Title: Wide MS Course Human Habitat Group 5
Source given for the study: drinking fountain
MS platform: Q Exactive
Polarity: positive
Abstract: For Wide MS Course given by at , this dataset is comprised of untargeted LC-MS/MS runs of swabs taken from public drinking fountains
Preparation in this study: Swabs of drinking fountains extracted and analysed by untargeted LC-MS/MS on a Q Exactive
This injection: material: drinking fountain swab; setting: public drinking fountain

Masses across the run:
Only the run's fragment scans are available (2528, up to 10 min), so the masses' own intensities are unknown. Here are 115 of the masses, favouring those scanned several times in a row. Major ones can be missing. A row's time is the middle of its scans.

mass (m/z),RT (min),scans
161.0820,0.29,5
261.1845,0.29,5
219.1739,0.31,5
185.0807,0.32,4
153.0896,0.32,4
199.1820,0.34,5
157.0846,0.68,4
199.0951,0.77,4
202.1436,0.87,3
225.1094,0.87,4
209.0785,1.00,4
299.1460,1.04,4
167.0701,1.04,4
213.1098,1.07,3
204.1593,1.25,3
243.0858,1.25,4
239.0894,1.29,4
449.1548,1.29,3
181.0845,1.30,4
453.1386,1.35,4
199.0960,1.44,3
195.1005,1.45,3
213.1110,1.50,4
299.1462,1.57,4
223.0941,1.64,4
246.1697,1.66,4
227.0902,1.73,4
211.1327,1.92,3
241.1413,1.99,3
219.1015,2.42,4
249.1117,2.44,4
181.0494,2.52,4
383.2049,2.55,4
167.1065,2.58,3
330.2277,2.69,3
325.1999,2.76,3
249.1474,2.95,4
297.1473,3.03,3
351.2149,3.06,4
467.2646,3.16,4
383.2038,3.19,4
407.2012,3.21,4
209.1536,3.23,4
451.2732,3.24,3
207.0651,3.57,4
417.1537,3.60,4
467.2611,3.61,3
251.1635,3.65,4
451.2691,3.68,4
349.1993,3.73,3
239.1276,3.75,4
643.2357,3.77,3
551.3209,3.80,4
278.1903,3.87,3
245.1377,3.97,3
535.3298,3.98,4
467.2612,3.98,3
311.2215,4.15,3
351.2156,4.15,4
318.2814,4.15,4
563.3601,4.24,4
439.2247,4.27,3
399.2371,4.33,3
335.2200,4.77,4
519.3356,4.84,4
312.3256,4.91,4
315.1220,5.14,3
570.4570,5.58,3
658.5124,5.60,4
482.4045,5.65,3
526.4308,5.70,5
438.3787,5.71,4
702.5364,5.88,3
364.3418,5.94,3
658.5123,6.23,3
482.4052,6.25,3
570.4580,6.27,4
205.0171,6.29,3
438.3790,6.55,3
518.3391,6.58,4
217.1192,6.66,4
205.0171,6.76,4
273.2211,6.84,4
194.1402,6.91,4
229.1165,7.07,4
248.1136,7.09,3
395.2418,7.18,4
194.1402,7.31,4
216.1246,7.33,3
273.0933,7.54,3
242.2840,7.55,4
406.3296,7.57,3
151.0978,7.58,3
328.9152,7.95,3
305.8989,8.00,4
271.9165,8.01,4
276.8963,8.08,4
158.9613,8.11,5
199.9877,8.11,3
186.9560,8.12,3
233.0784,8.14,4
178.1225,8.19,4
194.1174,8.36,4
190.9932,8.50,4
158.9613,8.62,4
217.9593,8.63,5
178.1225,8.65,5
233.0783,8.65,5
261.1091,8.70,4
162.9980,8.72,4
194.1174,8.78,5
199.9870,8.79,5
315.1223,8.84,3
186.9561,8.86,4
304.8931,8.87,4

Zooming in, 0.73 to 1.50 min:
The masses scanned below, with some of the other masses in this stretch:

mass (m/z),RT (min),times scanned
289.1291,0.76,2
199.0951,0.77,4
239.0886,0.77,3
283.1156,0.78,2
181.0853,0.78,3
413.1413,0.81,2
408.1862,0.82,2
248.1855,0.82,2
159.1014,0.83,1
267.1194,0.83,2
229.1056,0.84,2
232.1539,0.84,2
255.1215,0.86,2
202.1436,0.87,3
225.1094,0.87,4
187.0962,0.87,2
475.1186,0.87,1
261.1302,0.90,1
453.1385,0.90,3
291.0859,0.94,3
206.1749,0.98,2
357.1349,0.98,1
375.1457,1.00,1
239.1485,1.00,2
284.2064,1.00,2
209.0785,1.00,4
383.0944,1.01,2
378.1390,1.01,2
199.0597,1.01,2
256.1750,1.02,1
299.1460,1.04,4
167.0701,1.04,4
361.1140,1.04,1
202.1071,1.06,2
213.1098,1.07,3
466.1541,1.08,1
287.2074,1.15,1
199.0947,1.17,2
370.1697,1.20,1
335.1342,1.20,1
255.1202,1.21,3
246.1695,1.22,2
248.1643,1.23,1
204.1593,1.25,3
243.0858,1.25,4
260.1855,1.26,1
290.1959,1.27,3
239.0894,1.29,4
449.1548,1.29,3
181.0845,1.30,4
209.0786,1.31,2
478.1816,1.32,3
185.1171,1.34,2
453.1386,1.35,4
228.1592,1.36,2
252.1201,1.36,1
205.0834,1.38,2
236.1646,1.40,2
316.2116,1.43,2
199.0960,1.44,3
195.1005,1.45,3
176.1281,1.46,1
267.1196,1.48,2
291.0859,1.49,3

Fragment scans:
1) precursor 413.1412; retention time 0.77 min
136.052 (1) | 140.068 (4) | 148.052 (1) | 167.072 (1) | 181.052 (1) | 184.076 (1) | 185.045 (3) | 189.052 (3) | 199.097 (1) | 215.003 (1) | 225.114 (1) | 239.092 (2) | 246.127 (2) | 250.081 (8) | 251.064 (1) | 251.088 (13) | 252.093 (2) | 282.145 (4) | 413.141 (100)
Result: Ion C17H26NaO10+, likely [M+Na]+ of C17H26O10; structure open.
Chance of each structure for C17H26O10 [M+Na]+:
- COc1cc(CC(O)CO)cc(OC)c1OC1OC(CO)C(O)C(O)C1O 48%
- not listed 52%
Peaks:
- 413.141 C17H26NaO10+ precursor
- 251.088 C11H16NaO5+
- 250.081 C11H15NaO5+•
- 239.092 C12H15O5+
- 199.097 C10H15O4+
- 189.052 C9H10NaO3+
- 185.045 C8H9O5+

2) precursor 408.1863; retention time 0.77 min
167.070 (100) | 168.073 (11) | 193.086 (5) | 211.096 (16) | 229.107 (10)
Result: Appears at about the same time as scan 1, and together they fit one molecule, C17H26O10, as [M+Na]+ there and [M+NH4]+ here. Tentatively COc1cc(CC(O)CO)cc(OC)c1OC1OC(CO)C(O)C(O)C1O or a related isomer (C17H26O10, [M+NH4]+).
Peaks:
- 229.107 C11H17O5+
- 211.096 C11H15O4+
- 193.086 C11H13O3+
- 167.070 C9H11O3+

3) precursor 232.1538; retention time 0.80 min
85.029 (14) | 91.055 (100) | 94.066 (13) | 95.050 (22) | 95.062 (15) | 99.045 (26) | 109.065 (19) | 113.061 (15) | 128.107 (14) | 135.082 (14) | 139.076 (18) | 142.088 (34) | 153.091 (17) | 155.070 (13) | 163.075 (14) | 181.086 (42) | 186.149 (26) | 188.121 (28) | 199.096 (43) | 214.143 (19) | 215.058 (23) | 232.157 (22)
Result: The ion is C11H22NO4+.
Peaks:
- 214.143 C11H20NO3+ (H2O lost)
- 186.149 C10H20NO2+ (CH2O2 lost)
- 155.070 C8H11O3+
- 153.091 C9H13O2+
- 139.076 C8H11O2+
- 128.107 C7H14NO+
- 109.065 C7H9O+
- 99.045 C5H7O2+
- 95.050 C6H7O+
- 94.066 C6H8N+
- 91.055 C7H7+
- 85.029 C4H5O2+

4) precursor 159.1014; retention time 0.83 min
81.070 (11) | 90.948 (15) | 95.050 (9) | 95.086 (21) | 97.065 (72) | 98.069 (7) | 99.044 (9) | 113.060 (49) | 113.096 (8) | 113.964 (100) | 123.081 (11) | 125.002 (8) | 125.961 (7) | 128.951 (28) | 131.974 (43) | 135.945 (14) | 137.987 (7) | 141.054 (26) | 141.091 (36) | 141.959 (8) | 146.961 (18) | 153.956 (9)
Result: Ion C8H15O3+, likely [M+H]+ of C8H14O3; structure open. Some main peaks are unassigned, so the spectrum may be mixed.

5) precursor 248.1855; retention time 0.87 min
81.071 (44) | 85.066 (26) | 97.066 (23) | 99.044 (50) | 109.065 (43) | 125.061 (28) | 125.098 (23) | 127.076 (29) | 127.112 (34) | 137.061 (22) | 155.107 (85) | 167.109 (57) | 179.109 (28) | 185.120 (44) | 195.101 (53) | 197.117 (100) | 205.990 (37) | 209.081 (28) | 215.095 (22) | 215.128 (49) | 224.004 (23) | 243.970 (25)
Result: Ion C12H26NO4+, likely [M+NH4]+ of C12H22O4; structure open. Some main peaks are unassigned, so the spectrum may be mixed.

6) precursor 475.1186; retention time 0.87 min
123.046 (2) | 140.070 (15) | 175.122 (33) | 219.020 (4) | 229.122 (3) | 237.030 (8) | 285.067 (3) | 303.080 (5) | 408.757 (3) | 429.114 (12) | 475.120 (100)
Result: Ion formula probably C21H24NaO11+. Another ion of the same compound would help confirm this.

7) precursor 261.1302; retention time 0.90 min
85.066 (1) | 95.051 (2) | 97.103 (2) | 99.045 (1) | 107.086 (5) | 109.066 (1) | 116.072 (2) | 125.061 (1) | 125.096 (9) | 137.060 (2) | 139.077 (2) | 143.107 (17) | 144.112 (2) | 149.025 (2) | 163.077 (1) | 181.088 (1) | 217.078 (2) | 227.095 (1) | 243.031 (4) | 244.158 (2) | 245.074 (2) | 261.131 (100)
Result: [M+Na]+ of C10H22O6, probably pentaethylene glycol, OCCOCCOCCOCCOCCO. Another ion of the same compound would help confirm this.
Peaks:
- 261.131 C10H22NaO6+ precursor
- 143.107 C8H15O2+
- 137.060 C8H9O2+
- 125.061 C7H9O2+
- 107.086 C8H11+

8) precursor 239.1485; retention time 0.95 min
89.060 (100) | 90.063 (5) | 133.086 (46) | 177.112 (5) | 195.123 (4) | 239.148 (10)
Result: The ion is C10H23O6+. Class: Organooxygen compounds. May be an in-source fragment.
Peaks:
- 239.148 C10H23O6+ precursor
- 195.123 C8H19O5+ (C2H4O lost)
- 177.112 C8H17O4+ (C2H6O2 lost)
- 133.086 C6H13O3+
- 89.060 C4H9O2+

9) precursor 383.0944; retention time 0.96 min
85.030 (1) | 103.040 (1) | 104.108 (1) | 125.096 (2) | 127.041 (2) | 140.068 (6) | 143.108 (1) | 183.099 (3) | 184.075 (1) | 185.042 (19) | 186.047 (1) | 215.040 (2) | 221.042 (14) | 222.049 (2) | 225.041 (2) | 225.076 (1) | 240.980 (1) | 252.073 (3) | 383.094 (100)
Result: Ion C15H20NaO10+, likely [M+Na]+ of C15H20O10; structure open.
Chance of each structure for C15H20O10 [M+Na]+:
- Glucosyringic acid, COc1cc(C(=O)O)cc(OC)c1OC1OC(CO)C(O)C(O)C1O 6%
- Benzoic acid + 1O, 2MeO, O-Hex, COc1cc(C(=O)OC2OC(CO)C(O)C(O)C2O)cc(OC)c1O 6%
- not listed 88%
Peaks:
- 383.094 C15H20NaO10+ precursor
- 225.076 C11H13O5+
- 221.042 C9H10NaO5+
- 215.040 C5H11O9+
- 185.042 C6H10NaO5+
- 183.099 C8H16NaO3+

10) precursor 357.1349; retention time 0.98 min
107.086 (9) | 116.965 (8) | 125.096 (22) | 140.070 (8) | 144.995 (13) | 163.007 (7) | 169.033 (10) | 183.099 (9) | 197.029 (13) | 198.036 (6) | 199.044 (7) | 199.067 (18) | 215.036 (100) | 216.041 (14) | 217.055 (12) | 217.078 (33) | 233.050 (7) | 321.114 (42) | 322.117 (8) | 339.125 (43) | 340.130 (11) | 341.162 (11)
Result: Probably not a sample metabolite as such: calcium adduct ion, CaC17H26O4Na+.

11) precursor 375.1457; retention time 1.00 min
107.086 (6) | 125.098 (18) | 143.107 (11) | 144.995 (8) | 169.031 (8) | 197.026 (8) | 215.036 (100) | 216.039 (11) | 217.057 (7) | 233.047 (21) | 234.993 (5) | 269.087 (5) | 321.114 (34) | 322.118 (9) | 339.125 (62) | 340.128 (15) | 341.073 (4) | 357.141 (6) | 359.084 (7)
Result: Precursor loses 2 H2O to 339.125, 3 H2O to 321.114. Small ions: 143.107 C8H15O2+, 107.086 C8H11+. No confident formula. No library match.

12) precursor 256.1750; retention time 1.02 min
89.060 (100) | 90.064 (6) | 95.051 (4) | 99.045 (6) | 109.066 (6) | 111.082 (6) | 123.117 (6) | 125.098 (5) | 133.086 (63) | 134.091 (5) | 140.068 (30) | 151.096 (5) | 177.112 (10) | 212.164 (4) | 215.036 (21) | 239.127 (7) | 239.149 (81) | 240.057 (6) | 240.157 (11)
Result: The ion is C10H26NO6+. Another ion of the same compound would help confirm this.
Peaks:
- 239.149 C10H23O6+ (NH3 lost)
- 177.112 C8H17O4+
- 151.096 C6H15O4+
- 133.086 C6H13O3+
- 123.117 C9H15+
- 89.060 C4H9O2+

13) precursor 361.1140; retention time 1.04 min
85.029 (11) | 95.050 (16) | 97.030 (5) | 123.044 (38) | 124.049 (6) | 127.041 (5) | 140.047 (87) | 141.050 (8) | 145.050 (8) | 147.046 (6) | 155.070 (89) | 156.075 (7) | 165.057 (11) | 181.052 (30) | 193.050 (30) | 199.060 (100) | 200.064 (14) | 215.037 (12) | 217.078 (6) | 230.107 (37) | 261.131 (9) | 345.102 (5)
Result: Ion C15H21O10+, likely [M+H]+ of C15H20O10; structure open. Class: Tannins.
Chance of each structure for C15H20O10 [M+H]+:
- Benzoic acid + 1O, 2MeO, O-Hex, COc1cc(C(=O)OC2OC(CO)C(O)C(O)C2O)cc(OC)c1O 29%
- Glucosyringic acid, COc1cc(C(=O)O)cc(OC)c1OC1OC(CO)C(O)C(O)C1O 13%
- not listed 58%
Peaks:
- 199.060 C9H11O5+
- 193.050 C10H9O4+
- 155.070 C8H11O3+
- 145.050 C6H9O4+
- 140.047 C7H8O3+•
- 123.044 C7H7O2+
- 95.050 C6H7O+
- 85.029 C4H5O2+

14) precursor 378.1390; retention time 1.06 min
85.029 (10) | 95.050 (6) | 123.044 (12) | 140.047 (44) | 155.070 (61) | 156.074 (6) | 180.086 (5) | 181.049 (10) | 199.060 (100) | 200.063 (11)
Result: Elutes with scan 9, and together they fit one molecule, C15H20O10, as [M+Na]+ there and [M+NH4]+ here. Glucosyringic acid, COc1cc(C(=O)O)cc(OC)c1OC1OC(CO)C(O)C(O)C1O or a close isomer (C15H20O10, [M+NH4]+). Class: Tannins.
Chance of each structure for C15H20O10 [M+NH4]+:
- Glucosyringic acid, COc1cc(C(=O)O)cc(OC)c1OC1OC(CO)C(O)C(O)C1O 40%
- Benzoic acid + 1O, 2MeO, O-Hex, COc1cc(C(=O)OC2OC(CO)C(O)C(O)C2O)cc(OC)c1O 12%
- not listed 48%
Peaks:
- 199.060 C9H11O5+
- 181.049 C9H9O4+
- 180.086 C6H14NO5+
- 155.070 C8H11O3+
- 140.047 C7H8O3+•
- 123.044 C7H7O2+
- 95.050 C6H7O+
- 85.029 C4H5O2+

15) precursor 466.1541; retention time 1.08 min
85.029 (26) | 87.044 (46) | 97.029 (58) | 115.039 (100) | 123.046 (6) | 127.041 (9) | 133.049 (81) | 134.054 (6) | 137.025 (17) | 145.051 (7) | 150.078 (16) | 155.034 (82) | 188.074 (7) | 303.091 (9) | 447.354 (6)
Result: Ion C18H28NO13+, likely [M+NH4]+ of C18H24O13; structure open.
Chance of each structure for C18H24O13 [M+NH4]+:
- O=C(OC1OC(COC2OCC(O)(CO)C2O)C(O)C(O)C1O)c1ccc(O)c(O)c1 13%
- O=C(O)c1ccc(O)c(OC2OC(COC3OCC(O)(CO)C3O)C(O)C(O)C2O)c1 (in silico) 4%
- O=C(O)c1ccc(OC2OC(COC3OCC(O)(CO)C3O)C(O)C(O)C2O)c(O)c1 (in silico) 4%
- not listed 79%
Peaks:
- 155.034 C7H7O4+
- 133.049 C5H9O4+
- 115.039 C5H7O3+
- 97.029 C5H5O2+
- 87.044 C4H7O2+
- 85.029 C4H5O2+

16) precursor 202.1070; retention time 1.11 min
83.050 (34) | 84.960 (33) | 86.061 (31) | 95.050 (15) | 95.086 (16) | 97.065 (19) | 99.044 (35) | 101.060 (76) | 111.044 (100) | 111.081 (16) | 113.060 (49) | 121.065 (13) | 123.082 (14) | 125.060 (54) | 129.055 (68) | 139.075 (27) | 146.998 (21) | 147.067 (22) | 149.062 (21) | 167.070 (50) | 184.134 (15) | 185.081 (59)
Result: The ion is C9H16NO4+.
Peaks:
- 185.081 C9H13O4+ (NH3 lost)
- 167.070 C9H11O3+ (H2O + NH3 lost)
- 139.075 C8H11O2+ (CH5NO2 lost)
- 129.055 C6H9O3+ (C3H7NO lost)
- 125.060 C7H9O2+ (C2H7NO2 lost)
- 121.065 C8H9O+
- 113.060 C6H9O2+ (C3H7NO2 lost)
- 111.081 C7H11O+ (C2H5NO3 lost)
- 111.044 C6H7O2+ (C3H9NO2 lost)
- 101.060 C5H9O2+
- 99.044 C5H7O2+
- 97.065 C6H9O+
- 95.086 C7H11+
- 95.050 C6H7O+
- 83.050 C5H7O+

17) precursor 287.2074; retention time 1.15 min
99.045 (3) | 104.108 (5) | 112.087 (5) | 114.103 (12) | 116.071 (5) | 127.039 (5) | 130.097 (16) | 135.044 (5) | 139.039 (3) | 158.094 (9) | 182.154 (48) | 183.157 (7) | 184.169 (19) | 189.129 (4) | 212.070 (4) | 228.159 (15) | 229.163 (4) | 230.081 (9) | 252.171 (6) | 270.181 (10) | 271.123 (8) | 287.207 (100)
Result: Ion formula probably C13H27N4O3+.
Peaks:
- 287.207 C13H27N4O3+ precursor
- 270.181 C13H24N3O3+ (NH3 lost)
- 252.171 C13H22N3O2+ (H2O + NH3 lost)
- 228.159 C12H22NO3+ (CH5N3 lost)
- 184.169 C11H22NO+
- 182.154 C11H20NO+
- 139.039 C7H7O3+
- 135.044 C8H7O2+
- 130.097 C5H12N3O+
- 127.039 C6H7O3+
- 116.071 C5H10NO2+
- 114.103 C5H12N3+
- 112.087 C5H10N3+

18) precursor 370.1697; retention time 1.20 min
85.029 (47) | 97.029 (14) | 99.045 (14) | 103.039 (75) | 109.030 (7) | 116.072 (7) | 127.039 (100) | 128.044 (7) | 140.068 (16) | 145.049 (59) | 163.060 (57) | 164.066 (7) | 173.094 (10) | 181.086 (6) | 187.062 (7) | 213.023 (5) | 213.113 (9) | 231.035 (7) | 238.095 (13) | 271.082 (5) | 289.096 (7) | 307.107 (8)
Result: Ion C14H28NO10+, likely [M+NH4]+ of C14H24O10; structure open.
Chance of each structure for C14H24O10 [M+NH4]+:
- CCOC1OC(COC(=O)CC(C)(O)CC(=O)O)C(O)C(O)C1O 23%
- CCOC1OC(CO)C(OC(=O)CC(C)(O)CC(=O)O)C(O)C1O 7%
- not listed 70%
Peaks:
- 271.082 C12H15O7+
- 213.113 C11H17O4+
- 181.086 C10H13O3+
- 163.060 C6H11O5+
- 145.049 C6H9O4+
- 127.039 C6H7O3+
- 103.039 C4H7O3+
- 99.045 C5H7O2+
- 97.029 C5H5O2+
- 85.029 C4H5O2+

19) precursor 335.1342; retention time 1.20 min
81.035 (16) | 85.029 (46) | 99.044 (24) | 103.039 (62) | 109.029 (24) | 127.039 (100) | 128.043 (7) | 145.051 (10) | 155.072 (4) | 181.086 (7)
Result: Ion C14H23O9+, likely [M+H]+ of C14H22O9; structure open.
Peaks:
- 181.086 C10H13O3+
- 127.039 C6H7O3+
- 109.029 C6H5O2+
- 103.039 C4H7O3+
- 99.044 C5H7O2+
- 85.029 C4H5O2+

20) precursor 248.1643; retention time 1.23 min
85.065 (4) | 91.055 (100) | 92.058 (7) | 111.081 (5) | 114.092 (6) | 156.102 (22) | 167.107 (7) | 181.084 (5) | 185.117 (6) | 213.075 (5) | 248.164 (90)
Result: The ion is C15H22NO2+.
Peaks:
- 248.164 C15H22NO2+ precursor
- 167.107 C10H15O2+ (C5H7N lost)
- 156.102 C8H14NO2+ (C7H8 lost)
- 114.092 C6H12NO+
- 111.081 C7H11O+
- 91.055 C7H7+
- 85.065 C5H9O+

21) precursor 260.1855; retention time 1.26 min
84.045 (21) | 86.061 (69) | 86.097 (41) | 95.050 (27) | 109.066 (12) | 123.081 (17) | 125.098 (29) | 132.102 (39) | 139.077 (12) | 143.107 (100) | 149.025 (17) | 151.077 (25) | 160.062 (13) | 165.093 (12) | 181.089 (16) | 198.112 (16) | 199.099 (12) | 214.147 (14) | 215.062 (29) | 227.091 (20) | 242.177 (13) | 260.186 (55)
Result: Ion formula probably C13H26NO4+.

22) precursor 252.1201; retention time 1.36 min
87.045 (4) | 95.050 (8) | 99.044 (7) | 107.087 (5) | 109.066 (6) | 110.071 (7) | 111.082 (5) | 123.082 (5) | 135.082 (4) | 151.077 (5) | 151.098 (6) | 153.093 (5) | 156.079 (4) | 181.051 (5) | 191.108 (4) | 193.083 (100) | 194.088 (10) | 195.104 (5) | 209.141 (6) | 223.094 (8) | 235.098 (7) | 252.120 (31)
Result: Ion formula probably C11H19NNaO4+. Another ion of the same compound would help confirm this.
Peaks:
- 252.120 C11H19NNaO4+ precursor
- 223.094 C10H16NaO4+ (CH3N lost)
- 193.083 C9H14NaO3+ (C2H5NO lost)
- 99.044 C5H7O2+

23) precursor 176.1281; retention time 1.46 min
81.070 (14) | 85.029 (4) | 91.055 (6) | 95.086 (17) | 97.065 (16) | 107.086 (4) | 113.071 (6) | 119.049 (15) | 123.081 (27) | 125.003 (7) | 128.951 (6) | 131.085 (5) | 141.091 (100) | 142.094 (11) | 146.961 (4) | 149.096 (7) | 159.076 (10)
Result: Ion C8H18NO3+, likely [M+NH4]+ of C8H14O3; structure open.
Peaks:
- 141.091 C8H13O2+ (H2O + NH3 lost)
- 97.065 C6H9O+
- 95.086 C7H11+
- 91.055 C7H7+
- 85.029 C4H5O2+
- 81.070 C6H9+

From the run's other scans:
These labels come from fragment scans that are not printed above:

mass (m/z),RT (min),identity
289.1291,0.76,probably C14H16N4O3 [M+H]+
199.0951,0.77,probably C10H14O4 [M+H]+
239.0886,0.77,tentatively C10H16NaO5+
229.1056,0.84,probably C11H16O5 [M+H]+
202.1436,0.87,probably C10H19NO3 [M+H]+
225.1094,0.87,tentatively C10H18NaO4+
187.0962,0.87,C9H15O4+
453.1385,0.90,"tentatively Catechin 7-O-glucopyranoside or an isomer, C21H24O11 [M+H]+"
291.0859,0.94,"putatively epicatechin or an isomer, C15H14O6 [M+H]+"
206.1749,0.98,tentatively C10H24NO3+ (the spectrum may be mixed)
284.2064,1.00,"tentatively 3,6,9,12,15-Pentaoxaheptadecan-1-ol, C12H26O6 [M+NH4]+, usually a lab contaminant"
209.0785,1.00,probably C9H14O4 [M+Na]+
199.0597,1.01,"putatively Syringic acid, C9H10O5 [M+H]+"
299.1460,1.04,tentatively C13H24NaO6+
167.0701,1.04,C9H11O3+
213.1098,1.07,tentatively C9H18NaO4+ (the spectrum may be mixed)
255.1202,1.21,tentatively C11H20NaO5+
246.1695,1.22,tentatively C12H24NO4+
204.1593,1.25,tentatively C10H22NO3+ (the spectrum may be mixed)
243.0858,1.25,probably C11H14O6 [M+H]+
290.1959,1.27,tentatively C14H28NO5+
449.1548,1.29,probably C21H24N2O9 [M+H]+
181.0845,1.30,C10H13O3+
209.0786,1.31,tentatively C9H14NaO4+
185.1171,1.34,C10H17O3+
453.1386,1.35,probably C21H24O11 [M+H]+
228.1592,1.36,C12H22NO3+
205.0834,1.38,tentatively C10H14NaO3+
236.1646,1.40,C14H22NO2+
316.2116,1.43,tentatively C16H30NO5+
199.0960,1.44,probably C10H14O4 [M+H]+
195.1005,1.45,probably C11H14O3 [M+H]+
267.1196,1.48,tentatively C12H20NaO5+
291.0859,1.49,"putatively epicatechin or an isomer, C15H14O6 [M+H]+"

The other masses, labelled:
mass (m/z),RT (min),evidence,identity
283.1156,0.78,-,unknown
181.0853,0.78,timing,probably [M+H-H2O]+ of the molecule that gives 199.0951 (C10H14O4)
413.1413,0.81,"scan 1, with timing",probably [M+Na]+ of the molecule that gives 408.1862 (tentatively COc1cc(CC(O)CO)cc(OC)c1OC1OC(CO)C(O)C(O)C1O or an isomer)
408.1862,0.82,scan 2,"tentatively COc1cc(CC(O)CO)cc(OC)c1OC1OC(CO)C(O)C(O)C1O or an isomer, C17H26O10 [M+NH4]+"
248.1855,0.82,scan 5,probably C12H22O4 [M+NH4]+ (the spectrum may be mixed)
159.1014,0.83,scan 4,probably C8H14O3 [M+H]+ (the spectrum may be mixed)
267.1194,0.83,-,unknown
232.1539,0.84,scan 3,C11H22NO4+
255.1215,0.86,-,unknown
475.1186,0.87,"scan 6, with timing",probably [M+Na]+ of the molecule that gives 453.1385 (tentatively Catechin 7-O-glucopyranoside or an isomer)
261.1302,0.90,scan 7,"likely pentaethylene glycol, C10H22O6 [M+Na]+, usually a lab contaminant"
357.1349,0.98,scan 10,probably a calcium adduct ion
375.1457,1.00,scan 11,unknown
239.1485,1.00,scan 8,C10H23O6+
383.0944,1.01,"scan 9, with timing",probably [M+Na]+ of the molecule that gives 378.1390 (Glucosyringic acid or an isomer)
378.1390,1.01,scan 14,"Glucosyringic acid or an isomer, C15H20O10 [M+NH4]+"
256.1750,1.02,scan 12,probably C10H26NO6+
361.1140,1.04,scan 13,probably C15H20O10 [M+H]+
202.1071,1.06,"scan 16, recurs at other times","C9H16NO4+ (perhaps background, or a peak's tail)"
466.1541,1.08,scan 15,probably C18H24O13 [M+NH4]+
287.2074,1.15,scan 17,tentatively C13H27N4O3+
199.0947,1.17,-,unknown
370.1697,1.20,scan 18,probably C14H24O10 [M+NH4]+
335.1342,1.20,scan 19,probably C14H22O9 [M+H]+
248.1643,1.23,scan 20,C15H22NO2+
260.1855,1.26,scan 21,tentatively C13H26NO4+
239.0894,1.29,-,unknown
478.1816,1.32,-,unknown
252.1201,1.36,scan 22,tentatively C11H19NNaO4+
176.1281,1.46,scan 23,probably C8H14O3 [M+NH4]+

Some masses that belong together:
- At 0.77 min, 2 masses probably come from one molecule, C10H14O4: 199.0951 [M+H]+ and 181.0853 [M+H-H2O]+.
- At 0.82 min, 2 masses probably come from one molecule, tentatively COc1cc(CC(O)CO)cc(OC)c1OC1OC(CO)C(O)C(O)C1O or an isomer (C17H26O10): 408.1862 [M+NH4]+ and 413.1413 [M+Na]+.
- At 0.90 min, 2 masses probably come from one molecule, tentatively Catechin 7-O-glucopyranoside or an isomer (C21H24O11): 453.1385 [M+H]+ and 475.1186 [M+Na]+.
- At 1.01 min, 2 masses probably come from one molecule, Glucosyringic acid or an isomer (C15H20O10): 378.1390 [M+NH4]+ and 383.0944 [M+Na]+.